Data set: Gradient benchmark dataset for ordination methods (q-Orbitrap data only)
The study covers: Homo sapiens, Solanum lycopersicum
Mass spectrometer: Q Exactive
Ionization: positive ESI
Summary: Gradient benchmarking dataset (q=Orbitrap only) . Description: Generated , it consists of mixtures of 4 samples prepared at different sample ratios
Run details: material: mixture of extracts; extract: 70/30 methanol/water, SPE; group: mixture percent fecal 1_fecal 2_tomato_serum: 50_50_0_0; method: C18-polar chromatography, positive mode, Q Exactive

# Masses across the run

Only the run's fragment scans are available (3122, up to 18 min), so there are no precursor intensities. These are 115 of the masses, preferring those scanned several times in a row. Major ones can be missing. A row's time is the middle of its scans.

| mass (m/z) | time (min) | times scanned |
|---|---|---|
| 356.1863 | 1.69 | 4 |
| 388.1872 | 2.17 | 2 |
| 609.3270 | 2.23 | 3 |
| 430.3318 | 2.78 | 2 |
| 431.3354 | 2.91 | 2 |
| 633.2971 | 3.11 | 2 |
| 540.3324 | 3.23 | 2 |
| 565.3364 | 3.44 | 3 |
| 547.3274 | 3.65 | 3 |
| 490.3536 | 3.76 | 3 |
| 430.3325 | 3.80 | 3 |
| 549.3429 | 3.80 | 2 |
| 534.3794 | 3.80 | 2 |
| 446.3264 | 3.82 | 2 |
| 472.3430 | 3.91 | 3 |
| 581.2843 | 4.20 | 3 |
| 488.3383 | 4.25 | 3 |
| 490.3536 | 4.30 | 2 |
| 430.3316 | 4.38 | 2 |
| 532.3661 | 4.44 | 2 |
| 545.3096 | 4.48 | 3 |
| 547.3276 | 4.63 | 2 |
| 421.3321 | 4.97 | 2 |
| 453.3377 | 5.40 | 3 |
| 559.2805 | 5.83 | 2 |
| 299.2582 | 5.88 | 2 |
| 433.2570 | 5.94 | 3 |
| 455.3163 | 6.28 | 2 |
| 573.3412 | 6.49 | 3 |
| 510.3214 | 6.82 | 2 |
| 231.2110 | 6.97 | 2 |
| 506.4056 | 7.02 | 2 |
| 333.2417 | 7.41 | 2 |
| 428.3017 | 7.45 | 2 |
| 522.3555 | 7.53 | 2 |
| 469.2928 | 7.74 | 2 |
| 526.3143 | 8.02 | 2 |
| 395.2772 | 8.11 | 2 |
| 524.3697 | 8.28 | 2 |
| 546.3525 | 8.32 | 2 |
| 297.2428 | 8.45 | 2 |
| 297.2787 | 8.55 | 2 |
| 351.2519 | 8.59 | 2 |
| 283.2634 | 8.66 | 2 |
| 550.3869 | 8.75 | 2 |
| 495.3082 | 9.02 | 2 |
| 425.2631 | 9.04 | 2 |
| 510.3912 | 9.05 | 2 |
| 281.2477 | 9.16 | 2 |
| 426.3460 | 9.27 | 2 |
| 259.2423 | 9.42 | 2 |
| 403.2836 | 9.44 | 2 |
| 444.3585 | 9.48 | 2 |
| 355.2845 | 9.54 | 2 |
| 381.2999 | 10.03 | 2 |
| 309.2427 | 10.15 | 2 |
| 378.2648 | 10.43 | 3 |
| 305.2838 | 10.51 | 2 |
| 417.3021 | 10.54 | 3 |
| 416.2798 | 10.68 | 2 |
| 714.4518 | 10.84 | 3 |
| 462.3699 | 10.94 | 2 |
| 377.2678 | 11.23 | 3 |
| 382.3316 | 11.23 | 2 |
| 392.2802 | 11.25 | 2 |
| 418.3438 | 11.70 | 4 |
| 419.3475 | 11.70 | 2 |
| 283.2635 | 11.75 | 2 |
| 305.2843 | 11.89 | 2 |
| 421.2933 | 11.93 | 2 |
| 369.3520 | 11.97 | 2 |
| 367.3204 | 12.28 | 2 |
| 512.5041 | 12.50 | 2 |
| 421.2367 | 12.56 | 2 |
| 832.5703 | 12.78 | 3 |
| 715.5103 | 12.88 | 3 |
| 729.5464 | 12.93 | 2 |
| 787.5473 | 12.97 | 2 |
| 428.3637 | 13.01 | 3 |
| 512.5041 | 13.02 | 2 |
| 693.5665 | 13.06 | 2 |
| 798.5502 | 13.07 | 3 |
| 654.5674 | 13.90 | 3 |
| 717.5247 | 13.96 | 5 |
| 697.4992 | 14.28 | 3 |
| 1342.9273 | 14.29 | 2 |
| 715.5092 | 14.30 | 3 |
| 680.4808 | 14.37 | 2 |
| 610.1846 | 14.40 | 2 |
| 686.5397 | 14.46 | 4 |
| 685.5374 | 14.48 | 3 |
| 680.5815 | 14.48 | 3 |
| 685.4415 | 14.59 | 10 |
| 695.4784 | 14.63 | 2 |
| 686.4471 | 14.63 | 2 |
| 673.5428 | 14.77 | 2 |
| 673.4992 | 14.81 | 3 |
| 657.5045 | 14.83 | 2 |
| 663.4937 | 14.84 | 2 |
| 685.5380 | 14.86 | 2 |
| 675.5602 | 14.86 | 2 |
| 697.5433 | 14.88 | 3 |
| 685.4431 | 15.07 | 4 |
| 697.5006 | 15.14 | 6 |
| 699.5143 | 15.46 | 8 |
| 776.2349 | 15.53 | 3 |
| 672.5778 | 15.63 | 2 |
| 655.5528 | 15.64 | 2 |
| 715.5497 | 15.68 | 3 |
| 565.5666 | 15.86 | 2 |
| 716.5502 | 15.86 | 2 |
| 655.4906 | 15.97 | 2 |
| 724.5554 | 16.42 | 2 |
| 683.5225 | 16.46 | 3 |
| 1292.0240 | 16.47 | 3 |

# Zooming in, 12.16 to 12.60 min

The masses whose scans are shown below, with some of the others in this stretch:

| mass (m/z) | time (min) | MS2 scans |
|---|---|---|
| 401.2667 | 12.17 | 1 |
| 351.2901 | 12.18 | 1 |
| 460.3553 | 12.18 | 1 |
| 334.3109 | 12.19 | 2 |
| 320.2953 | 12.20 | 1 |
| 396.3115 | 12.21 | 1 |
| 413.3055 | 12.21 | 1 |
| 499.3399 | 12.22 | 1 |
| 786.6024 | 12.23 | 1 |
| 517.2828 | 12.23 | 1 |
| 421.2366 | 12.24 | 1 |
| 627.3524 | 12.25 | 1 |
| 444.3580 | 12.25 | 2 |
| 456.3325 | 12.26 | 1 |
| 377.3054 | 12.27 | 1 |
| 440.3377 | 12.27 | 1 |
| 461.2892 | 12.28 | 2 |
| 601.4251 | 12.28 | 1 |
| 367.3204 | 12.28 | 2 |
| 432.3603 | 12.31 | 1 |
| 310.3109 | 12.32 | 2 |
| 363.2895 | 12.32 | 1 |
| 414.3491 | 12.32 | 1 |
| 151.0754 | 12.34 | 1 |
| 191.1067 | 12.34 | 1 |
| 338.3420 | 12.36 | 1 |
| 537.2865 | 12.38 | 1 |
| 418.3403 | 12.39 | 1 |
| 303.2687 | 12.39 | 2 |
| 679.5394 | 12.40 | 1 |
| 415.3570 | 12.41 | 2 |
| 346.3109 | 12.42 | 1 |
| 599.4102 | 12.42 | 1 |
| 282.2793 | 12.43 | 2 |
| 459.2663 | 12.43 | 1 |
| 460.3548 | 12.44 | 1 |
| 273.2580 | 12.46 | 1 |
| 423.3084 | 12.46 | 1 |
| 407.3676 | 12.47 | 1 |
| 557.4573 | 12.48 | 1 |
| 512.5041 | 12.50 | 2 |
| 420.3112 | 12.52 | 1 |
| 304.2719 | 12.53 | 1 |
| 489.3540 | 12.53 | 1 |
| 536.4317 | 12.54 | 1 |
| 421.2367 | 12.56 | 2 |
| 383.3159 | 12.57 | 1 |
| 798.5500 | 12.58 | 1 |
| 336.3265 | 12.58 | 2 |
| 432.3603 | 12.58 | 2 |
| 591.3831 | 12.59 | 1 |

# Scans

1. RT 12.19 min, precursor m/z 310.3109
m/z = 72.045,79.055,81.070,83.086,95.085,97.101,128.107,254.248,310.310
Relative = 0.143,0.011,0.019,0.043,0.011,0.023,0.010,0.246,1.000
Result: C20H40NO+; most likely C20H39NO as [M+H]+. No structure assigned.
Annotated peaks: 72.045 = C3H6NO+ | 79.055 = C6H7+ | 81.070 = C6H9+ | 83.086 = C6H11+ | 95.085 = C7H11+ | 97.101 = C7H13+ | 128.107 = C7H14NO+ | 254.248 = C16H32NO+ (loss of C4H8) | 310.310 = precursor

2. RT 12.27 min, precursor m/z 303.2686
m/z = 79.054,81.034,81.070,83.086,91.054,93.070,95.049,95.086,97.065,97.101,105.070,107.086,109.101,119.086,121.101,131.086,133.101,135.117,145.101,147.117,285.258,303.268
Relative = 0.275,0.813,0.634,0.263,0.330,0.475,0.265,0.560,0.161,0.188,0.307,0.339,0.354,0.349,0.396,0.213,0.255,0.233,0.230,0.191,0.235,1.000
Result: Composition C21H35O+; not identified further.
Annotated peaks: 79.054 = C6H7+ | 81.034 = C5H5O+ | 81.070 = C6H9+ | 83.086 = C6H11+ | 91.054 = C7H7+ | 93.070 = C7H9+ | 95.049 = C6H7O+ | 95.086 = C7H11+ | 97.065 = C6H9O+ | 97.101 = C7H13+ | 105.070 = C8H9+ | 107.086 = C8H11+ | 109.101 = C8H13+ | 119.086 = C9H11+ | 131.086 = C10H11+ | 133.101 = C10H13+ | 145.101 = C11H13+ | 147.117 = C11H15+ | 285.258 = C21H33+ (loss of H2O) | 303.268 = precursor

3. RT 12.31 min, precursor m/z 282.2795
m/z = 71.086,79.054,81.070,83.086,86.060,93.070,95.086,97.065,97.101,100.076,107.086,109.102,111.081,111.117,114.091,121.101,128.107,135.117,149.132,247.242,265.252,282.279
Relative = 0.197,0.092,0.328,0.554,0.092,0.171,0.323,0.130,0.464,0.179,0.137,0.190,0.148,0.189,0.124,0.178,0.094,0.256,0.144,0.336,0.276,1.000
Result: A weak lead: FA 18:1 amide, C18H35NO, [M+H]+.
Annotated peaks: 71.086 = C5H11+ | 79.054 = C6H7+ | 81.070 = C6H9+ | 83.086 = C6H11+ | 86.060 = C4H8NO+ | 93.070 = C7H9+ | 95.086 = C7H11+ | 97.065 = C6H9O+ | 97.101 = C7H13+ | 100.076 = C5H10NO+ | 107.086 = C8H11+ | 109.102 = C8H13+ | 111.081 = C7H11O+ | 111.117 = C8H15+ | 114.091 = C6H12NO+ | 128.107 = C7H14NO+ | 149.132 = C11H17+ | 247.242 = C18H31+ (loss of H2O + NH3) | 265.252 = C18H33O+ (loss of NH3) | 282.279 = precursor

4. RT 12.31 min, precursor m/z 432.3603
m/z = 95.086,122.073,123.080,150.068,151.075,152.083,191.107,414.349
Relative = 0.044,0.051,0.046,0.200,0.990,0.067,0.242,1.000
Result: Losses from the precursor: H2O to 414.349. Tentative formulas, best first: C26H46N3O2+ 0.55. Top candidate: [M+H]+ of C26H45N3O2. Assuming C26H46N3O2+: fragments: 414.349 C26H44N3O+, 191.107 C12H15O2+, 151.075 C9H11O2+, 123.080 C8H11O+, 95.086 C7H11+. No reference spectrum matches.

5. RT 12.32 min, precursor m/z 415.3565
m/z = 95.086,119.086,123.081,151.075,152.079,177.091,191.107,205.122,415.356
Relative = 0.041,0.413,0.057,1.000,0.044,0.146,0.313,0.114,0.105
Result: Composition C28H47O2+; not identified further.
Annotated peaks: 95.086 = C7H11+ | 119.086 = C9H11+ | 123.081 = C8H11O+ | 151.075 = C9H11O2+ | 177.091 = C11H13O2+ | 191.107 = C12H15O2+ | 205.122 = C13H17O2+ | 415.356 = precursor
Ranked candidates for C28H46O2 [M+H]+: CC(C)=CCCC(C)CCCC(C)CCCC1(C)CCc2cc(O)c(C)c(C)c2O1, p=0.08 | CC(=CCCC(C)CCCC1(C)CCc2c(C)c(O)cc(C)c2O1)CCCC(C)C, p=0.08 | CC(=CCC1=CC(=O)C(C)=C(C)C1=O)CCCC(C)CCCC(C)CCCC(C)C, p=0.07 | other, p=0.77

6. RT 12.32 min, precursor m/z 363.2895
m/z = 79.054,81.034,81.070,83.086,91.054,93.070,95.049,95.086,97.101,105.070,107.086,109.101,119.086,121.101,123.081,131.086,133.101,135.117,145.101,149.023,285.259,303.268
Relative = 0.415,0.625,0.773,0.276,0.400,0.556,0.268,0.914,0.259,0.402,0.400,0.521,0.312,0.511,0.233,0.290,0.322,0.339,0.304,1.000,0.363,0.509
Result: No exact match. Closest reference: 5-(1,2,4a,5-tetramethyl-7-oxo-3,4,8,8a-tetrahydro-2H-naphthalen-1-yl)-3-methylpentanoic acid, CC1=CC(=O)CC2C1(C)CCC(C)C2(C)CCC(C)CC(=O)O ([M+H]+ 321.2424), shifted by +42.0470 (+C3H6). 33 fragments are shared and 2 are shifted. So [M+H]+ of C23H38O3. Treat the relationship as a lead only.
Annotated peaks: 79.054 = C6H7+ | 81.070 = C6H9+ | 83.086 = C6H11+ | 91.054 = C7H7+ | 93.070 = C7H9+ | 95.049 = C6H7O+ | 95.086 = C7H11+ | 97.101 = C7H13+ | 105.070 = C8H9+ | 107.086 = C8H11+ | 109.101 = C8H13+ | 119.086 = C9H11+ | 123.081 = C8H11O+ | 131.086 = C10H11+ | 133.101 = C10H13+ | 145.101 = C11H13+

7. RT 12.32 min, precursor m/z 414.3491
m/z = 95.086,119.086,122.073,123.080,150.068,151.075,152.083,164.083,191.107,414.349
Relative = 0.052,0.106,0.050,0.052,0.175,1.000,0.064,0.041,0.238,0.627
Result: Fragments with one fitting formula: 151.075 C9H11O2+, 123.080 C8H11O+, 119.086 C9H11+, 95.086 C7H11+. No formula scored well. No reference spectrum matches.

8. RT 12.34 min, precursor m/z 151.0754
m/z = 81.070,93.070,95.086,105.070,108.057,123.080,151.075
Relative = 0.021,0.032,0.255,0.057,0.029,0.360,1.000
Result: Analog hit: 4-Methylcatechol | Cc1ccc(O)c(O)c1 | [M+H]+ | delta +26.0157 | +C2H2. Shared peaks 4, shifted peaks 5. Ion C9H11O2+, neutral C9H10O2. Suggests C2H2 more (two carbons and a double bond).
Annotated peaks: 81.070 = C6H9+ (loss of C3H2O2) | 93.070 = C7H9+ (loss of C2H2O2) | 95.086 = C7H11+ (loss of C2O2) | 105.070 = C8H9+ (loss of CH2O2) | 123.080 = C8H11O+ (loss of CO) | 151.075 = precursor

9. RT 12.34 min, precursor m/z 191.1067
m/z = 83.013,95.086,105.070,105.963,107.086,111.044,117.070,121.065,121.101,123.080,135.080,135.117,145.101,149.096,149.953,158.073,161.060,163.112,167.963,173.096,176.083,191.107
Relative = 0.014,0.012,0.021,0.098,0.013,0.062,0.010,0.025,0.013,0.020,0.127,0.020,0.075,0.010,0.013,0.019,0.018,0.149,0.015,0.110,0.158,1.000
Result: Composition C12H15O2+; not identified further.
Annotated peaks: 83.013 = C4H3O2+ | 95.086 = C7H11+ (loss of C5H4O2) | 105.070 = C8H9+ (loss of C4H6O2) | 107.086 = C8H11+ (loss of C4H4O2) | 111.044 = C6H7O2+ (loss of C6H8) | 117.070 = C9H9+ (loss of C3H6O2) | 121.065 = C8H9O+ (loss of C4H6O) | 123.080 = C8H11O+ (loss of C4H4O) | 135.080 = C9H11O+ (loss of C3H4O) | 145.101 = C11H13+ (loss of CH2O2) | 149.096 = C10H13O+ (loss of C2H2O) | 158.073 = C11H10O+• | 161.060 = C10H9O2+ (loss of C2H6) | 163.112 = C11H15O+ (loss of CO) | 173.096 = C12H13O+ (loss of H2O) | 176.083 = C11H12O2+• | 191.107 = precursor

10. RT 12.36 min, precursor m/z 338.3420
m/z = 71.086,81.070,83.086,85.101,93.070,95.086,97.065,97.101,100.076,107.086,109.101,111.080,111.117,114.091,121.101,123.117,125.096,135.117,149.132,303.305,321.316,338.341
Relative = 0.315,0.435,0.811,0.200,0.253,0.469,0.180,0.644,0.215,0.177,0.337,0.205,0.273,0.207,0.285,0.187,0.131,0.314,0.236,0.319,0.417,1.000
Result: C22H44NO+; most likely C22H43NO as [M+H]+. No structure assigned.
Annotated peaks: 71.086 = C5H11+ | 81.070 = C6H9+ | 83.086 = C6H11+ | 85.101 = C6H13+ | 93.070 = C7H9+ | 95.086 = C7H11+ | 97.065 = C6H9O+ | 97.101 = C7H13+ | 100.076 = C5H10NO+ | 107.086 = C8H11+ | 109.101 = C8H13+ | 111.080 = C7H11O+ | 111.117 = C8H15+ | 114.091 = C6H12NO+ | 123.117 = C9H15+ | 125.096 = C8H13O+ | 149.132 = C11H17+ | 303.305 = C22H39+ (loss of H2O + NH3) | 321.316 = C22H41O+ (loss of NH3) | 338.341 = precursor

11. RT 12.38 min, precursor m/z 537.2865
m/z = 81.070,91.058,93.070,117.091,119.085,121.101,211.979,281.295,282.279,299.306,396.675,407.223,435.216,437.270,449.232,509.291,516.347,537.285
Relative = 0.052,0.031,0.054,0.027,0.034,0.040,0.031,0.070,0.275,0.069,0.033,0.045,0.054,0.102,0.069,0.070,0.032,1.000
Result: Losses from the precursor: CO to 509.291. Fragments with one fitting formula: 117.091 C6H13O2+, 93.070 C7H9+, 81.070 C6H9+. No formula scored well. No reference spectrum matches.

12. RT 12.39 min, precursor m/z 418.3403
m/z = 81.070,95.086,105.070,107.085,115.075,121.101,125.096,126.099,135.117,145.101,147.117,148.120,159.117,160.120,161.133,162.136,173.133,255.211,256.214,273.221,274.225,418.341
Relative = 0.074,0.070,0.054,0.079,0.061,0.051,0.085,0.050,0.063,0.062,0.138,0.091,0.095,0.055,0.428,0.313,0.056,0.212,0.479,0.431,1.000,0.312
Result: Fragments with one fitting formula: 173.133 C13H17+, 161.133 C12H17+, 159.117 C12H15+, 147.117 C11H15+, 145.101 C11H13+, 125.096 C8H13O+, 115.075 C6H11O2+, 107.085 C8H11+, 105.070 C8H9+, 95.086 C7H11+, 81.070 C6H9+. No formula scored well. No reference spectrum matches.

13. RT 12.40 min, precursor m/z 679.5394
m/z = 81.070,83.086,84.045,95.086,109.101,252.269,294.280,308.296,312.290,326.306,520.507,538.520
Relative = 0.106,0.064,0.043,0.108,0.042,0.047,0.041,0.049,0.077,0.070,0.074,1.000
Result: Likely the lipid PE-Cer 34:0;O3 (C36H75N2O7P, [M+H]+).
Annotated peaks: 81.070 = C6H9+ | 83.086 = C6H11+ | 84.045 = C4H6NO+ | 95.086 = C7H11+ | 109.101 = C8H13+ | 252.269 = C17H34N+ | 294.280 = C19H36NO+ | 308.296 = C20H38NO+ | 312.290 = C19H38NO2+ | 326.306 = C20H40NO2+ | 538.520 = C34H68NO3+

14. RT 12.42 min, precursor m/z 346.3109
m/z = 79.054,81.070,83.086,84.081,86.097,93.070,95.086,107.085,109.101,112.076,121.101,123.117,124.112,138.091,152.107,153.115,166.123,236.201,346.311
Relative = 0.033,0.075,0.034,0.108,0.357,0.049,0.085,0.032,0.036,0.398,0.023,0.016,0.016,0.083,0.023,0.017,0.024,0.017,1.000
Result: C23H40NO+; most likely C23H39NO as [M+H]+. No structure assigned.
Annotated peaks: 79.054 = C6H7+ | 81.070 = C6H9+ | 83.086 = C6H11+ | 84.081 = C5H10N+ | 86.097 = C5H12N+ | 93.070 = C7H9+ | 95.086 = C7H11+ | 107.085 = C8H11+ | 109.101 = C8H13+ | 112.076 = C6H10NO+ | 123.117 = C9H15+ | 124.112 = C8H14N+ | 138.091 = C8H12NO+ | 152.107 = C9H14NO+ | 166.123 = C10H16NO+ | 236.201 = C15H26NO+ | 346.311 = precursor

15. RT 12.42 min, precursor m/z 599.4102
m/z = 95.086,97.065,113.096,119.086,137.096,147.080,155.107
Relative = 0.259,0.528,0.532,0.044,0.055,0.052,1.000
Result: Best ion formula, uncertain: C40H55O4+.
Annotated peaks: 95.086 = C7H11+ | 97.065 = C6H9O+ | 113.096 = C7H13O+ | 119.086 = C9H11+ | 137.096 = C9H13O+ | 147.080 = C10H11O+ | 155.107 = C9H15O2+

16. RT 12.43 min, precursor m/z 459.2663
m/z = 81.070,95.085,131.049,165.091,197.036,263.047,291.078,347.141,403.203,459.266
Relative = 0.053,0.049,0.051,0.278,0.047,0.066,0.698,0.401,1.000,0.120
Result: Best ion formula, uncertain: C27H40O4P+.
Annotated peaks: 81.070 = C6H9+ | 95.085 = C7H11+ | 131.049 = C9H7O+ | 197.036 = C9H10O3P+ | 263.047 = C13H12O4P+ | 291.078 = C15H16O4P+ | 347.141 = C19H24O4P+ | 403.203 = C23H32O4P+ (loss of C4H8) | 459.266 = precursor

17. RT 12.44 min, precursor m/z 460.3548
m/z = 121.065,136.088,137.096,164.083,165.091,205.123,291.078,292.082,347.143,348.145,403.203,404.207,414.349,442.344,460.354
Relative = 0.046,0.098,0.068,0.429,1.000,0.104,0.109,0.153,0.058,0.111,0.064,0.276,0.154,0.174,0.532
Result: Losses from the precursor: H2O to 442.344, CH2O2 to 414.349. Tentative formulas, best first: C25H51NO4P+ 0.80; C27H46N3O3+ 0.10. Top candidate: [M+H]+ of C25H50NO4P. Assuming C25H51NO4P+: peaks explained: 442.344 C25H49NO3P+, 137.096 C9H13O+, 121.065 C8H9O+. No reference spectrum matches.

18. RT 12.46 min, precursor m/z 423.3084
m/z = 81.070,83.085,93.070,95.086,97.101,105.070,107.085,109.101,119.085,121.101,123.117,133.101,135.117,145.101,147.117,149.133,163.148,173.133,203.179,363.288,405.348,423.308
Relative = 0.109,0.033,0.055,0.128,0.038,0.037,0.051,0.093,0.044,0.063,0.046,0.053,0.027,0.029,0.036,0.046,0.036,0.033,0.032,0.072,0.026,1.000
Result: C23H44NaO5+; most likely C23H44O5 as [M+Na]+. No structure assigned. This ion alone may not settle the call.
Annotated peaks: 81.070 = C6H9+ | 83.085 = C6H11+ | 93.070 = C7H9+ | 95.086 = C7H11+ | 97.101 = C7H13+ | 105.070 = C8H9+ | 107.085 = C8H11+ | 109.101 = C8H13+ | 119.085 = C9H11+ | 123.117 = C9H15+ | 133.101 = C10H13+ | 145.101 = C11H13+ | 147.117 = C11H15+ | 149.133 = C11H17+ | 163.148 = C12H19+ | 173.133 = C13H17+ | 203.179 = C15H23+ | 363.288 = C21H40NaO3+ (loss of C2H4O2) | 423.308 = precursor

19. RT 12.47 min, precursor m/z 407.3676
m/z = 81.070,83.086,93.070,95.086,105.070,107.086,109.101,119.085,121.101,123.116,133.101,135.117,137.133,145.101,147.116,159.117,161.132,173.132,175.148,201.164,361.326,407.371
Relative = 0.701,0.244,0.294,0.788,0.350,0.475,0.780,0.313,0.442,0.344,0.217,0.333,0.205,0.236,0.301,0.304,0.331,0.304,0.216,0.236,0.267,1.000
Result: Tentative formulas, best first: C30H47+ 0.84. Assuming C30H47+: fragment formulas: 201.164 C15H21+, 175.148 C13H19+, 173.132 C13H17+, 161.132 C12H17+, 159.117 C12H15+, 147.116 C11H15+, 145.101 C11H13+, 137.133 C10H17+, 133.101 C10H13+, 123.116 C9H15+, 119.085 C9H11+, 109.101 C8H13+, 107.086 C8H11+, 105.070 C8H9+, 95.086 C7H11+, 93.070 C7H9+, 83.086 C6H11+, 81.070 C6H9+. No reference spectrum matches.

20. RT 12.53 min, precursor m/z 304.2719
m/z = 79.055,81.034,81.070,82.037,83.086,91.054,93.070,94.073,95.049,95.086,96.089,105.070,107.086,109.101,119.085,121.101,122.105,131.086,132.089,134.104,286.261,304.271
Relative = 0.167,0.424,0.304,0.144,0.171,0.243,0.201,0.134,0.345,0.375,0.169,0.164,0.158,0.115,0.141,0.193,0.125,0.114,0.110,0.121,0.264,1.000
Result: Composition C21H35O+; not identified further. The selected precursor is its M+1 isotope peak.

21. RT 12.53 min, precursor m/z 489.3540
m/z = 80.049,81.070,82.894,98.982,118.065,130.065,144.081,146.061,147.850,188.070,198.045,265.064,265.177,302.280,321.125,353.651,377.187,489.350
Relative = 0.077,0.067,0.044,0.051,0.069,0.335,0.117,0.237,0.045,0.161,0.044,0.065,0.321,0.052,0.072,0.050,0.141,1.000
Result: Fragments with one fitting formula: 144.081 C10H10N+, 130.065 C9H8N+, 118.065 C8H8N+, 81.070 C6H9+, 80.049 C5H6N+. Commonly read as 130.065 (indole methylene), though other structures fit. No formula scored well. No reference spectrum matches.

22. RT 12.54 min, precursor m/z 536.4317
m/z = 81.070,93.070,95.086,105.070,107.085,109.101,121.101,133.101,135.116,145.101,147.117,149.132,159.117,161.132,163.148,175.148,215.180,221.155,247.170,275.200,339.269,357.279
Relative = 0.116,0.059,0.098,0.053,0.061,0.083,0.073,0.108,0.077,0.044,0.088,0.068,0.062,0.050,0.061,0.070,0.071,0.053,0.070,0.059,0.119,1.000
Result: Fragments with one fitting formula: 163.148 C12H19+, 159.117 C12H15+, 149.132 C11H17+, 147.117 C11H15+, 133.101 C10H13+, 109.101 C8H13+, 107.085 C8H11+, 105.070 C8H9+, 95.086 C7H11+, 93.070 C7H9+, 81.070 C6H9+. No formula scored well. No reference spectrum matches.

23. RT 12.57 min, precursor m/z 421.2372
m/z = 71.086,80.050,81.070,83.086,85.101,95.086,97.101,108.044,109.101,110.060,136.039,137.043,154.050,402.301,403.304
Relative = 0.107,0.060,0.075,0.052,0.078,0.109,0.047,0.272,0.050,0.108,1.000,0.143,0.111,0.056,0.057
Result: Fragments with one fitting formula: 154.050 C7H8NO3+, 110.060 C6H8NO+, 109.101 C8H13+, 108.044 C6H6NO+, 95.086 C7H11+, 85.101 C6H13+, 83.086 C6H11+, 81.070 C6H9+, 80.050 C5H6N+, 71.086 C5H11+. Tentative formulas, best first: C19H37N2O6S+ 0.14. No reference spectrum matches.

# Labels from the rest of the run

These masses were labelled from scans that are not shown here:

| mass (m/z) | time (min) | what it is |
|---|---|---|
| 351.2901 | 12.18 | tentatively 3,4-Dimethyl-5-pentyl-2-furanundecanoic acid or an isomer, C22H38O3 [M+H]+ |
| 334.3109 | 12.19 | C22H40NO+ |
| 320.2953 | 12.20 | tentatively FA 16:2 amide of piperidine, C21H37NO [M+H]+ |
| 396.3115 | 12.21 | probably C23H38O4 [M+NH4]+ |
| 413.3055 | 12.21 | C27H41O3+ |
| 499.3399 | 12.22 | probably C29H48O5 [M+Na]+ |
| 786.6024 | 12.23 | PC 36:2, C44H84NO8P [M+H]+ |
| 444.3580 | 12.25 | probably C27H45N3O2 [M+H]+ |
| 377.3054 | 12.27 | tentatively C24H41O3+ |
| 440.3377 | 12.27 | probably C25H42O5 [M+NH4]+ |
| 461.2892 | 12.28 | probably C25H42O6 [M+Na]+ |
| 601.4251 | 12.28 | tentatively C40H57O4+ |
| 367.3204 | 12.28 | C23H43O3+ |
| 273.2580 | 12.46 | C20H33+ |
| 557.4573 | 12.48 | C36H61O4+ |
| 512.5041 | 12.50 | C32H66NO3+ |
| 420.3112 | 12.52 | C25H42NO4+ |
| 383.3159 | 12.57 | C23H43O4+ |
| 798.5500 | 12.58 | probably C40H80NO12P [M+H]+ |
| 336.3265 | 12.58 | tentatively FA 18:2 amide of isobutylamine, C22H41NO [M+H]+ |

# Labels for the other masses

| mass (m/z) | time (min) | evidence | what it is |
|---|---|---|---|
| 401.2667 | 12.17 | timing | probably [M+Na]+ of the molecule that gives 396.3115 (C23H38O4) |
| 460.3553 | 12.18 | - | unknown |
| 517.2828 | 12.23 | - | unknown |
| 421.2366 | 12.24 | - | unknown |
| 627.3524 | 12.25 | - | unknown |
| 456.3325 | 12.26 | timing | probably [M+NH4]+ of the molecule that gives 461.2892 (C25H42O6) |
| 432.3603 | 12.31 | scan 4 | unknown |
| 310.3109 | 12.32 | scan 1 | probably C20H39NO [M+H]+ |
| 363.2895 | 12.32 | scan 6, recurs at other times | probably C23H38O3 [M+H]+ (perhaps background, or a peak's tail) |
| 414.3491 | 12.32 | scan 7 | unknown |
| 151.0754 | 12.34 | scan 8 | probably C9H10O2 [M+H]+ |
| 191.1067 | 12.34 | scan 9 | C12H15O2+ |
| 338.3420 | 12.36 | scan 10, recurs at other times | probably C22H43NO [M+H]+ (perhaps background, or a peak's tail) |
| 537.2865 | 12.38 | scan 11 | unknown |
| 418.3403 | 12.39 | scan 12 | unknown |
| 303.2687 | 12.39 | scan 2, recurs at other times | C21H35O+ (perhaps background, or a peak's tail) |
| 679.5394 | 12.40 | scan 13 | likely PE-Cer 34:0;O3, C36H75N2O7P [M+H]+ |
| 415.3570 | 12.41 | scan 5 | C28H47O2+ |
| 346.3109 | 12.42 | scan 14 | probably C23H39NO [M+H]+ |
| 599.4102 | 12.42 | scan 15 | tentatively C40H55O4+ |
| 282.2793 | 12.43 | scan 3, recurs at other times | tentatively FA 18:1 amide, C18H35NO [M+H]+, usually a lab contaminant (perhaps background, or a peak's tail) |
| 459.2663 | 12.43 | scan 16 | tentatively C27H40O4P+ |
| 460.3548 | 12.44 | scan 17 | unknown |
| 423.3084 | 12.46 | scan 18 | probably C23H44O5 [M+Na]+ |
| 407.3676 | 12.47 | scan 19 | unknown |
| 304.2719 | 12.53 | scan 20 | perhaps an isotope peak of C21H35O+ |
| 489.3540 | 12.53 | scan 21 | unknown |
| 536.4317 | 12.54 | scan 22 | unknown |
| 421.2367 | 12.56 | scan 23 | unknown |
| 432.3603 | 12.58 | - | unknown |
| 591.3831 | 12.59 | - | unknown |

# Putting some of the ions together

- At 12.21 min, 2 masses probably come from one molecule, C23H38O4: 396.3115 [M+NH4]+ and 401.2667 [M+Na]+.
- At 12.28 min, 2 masses probably come from one molecule, C25H42O6: 461.2892 [M+Na]+ and 456.3325 [M+NH4]+.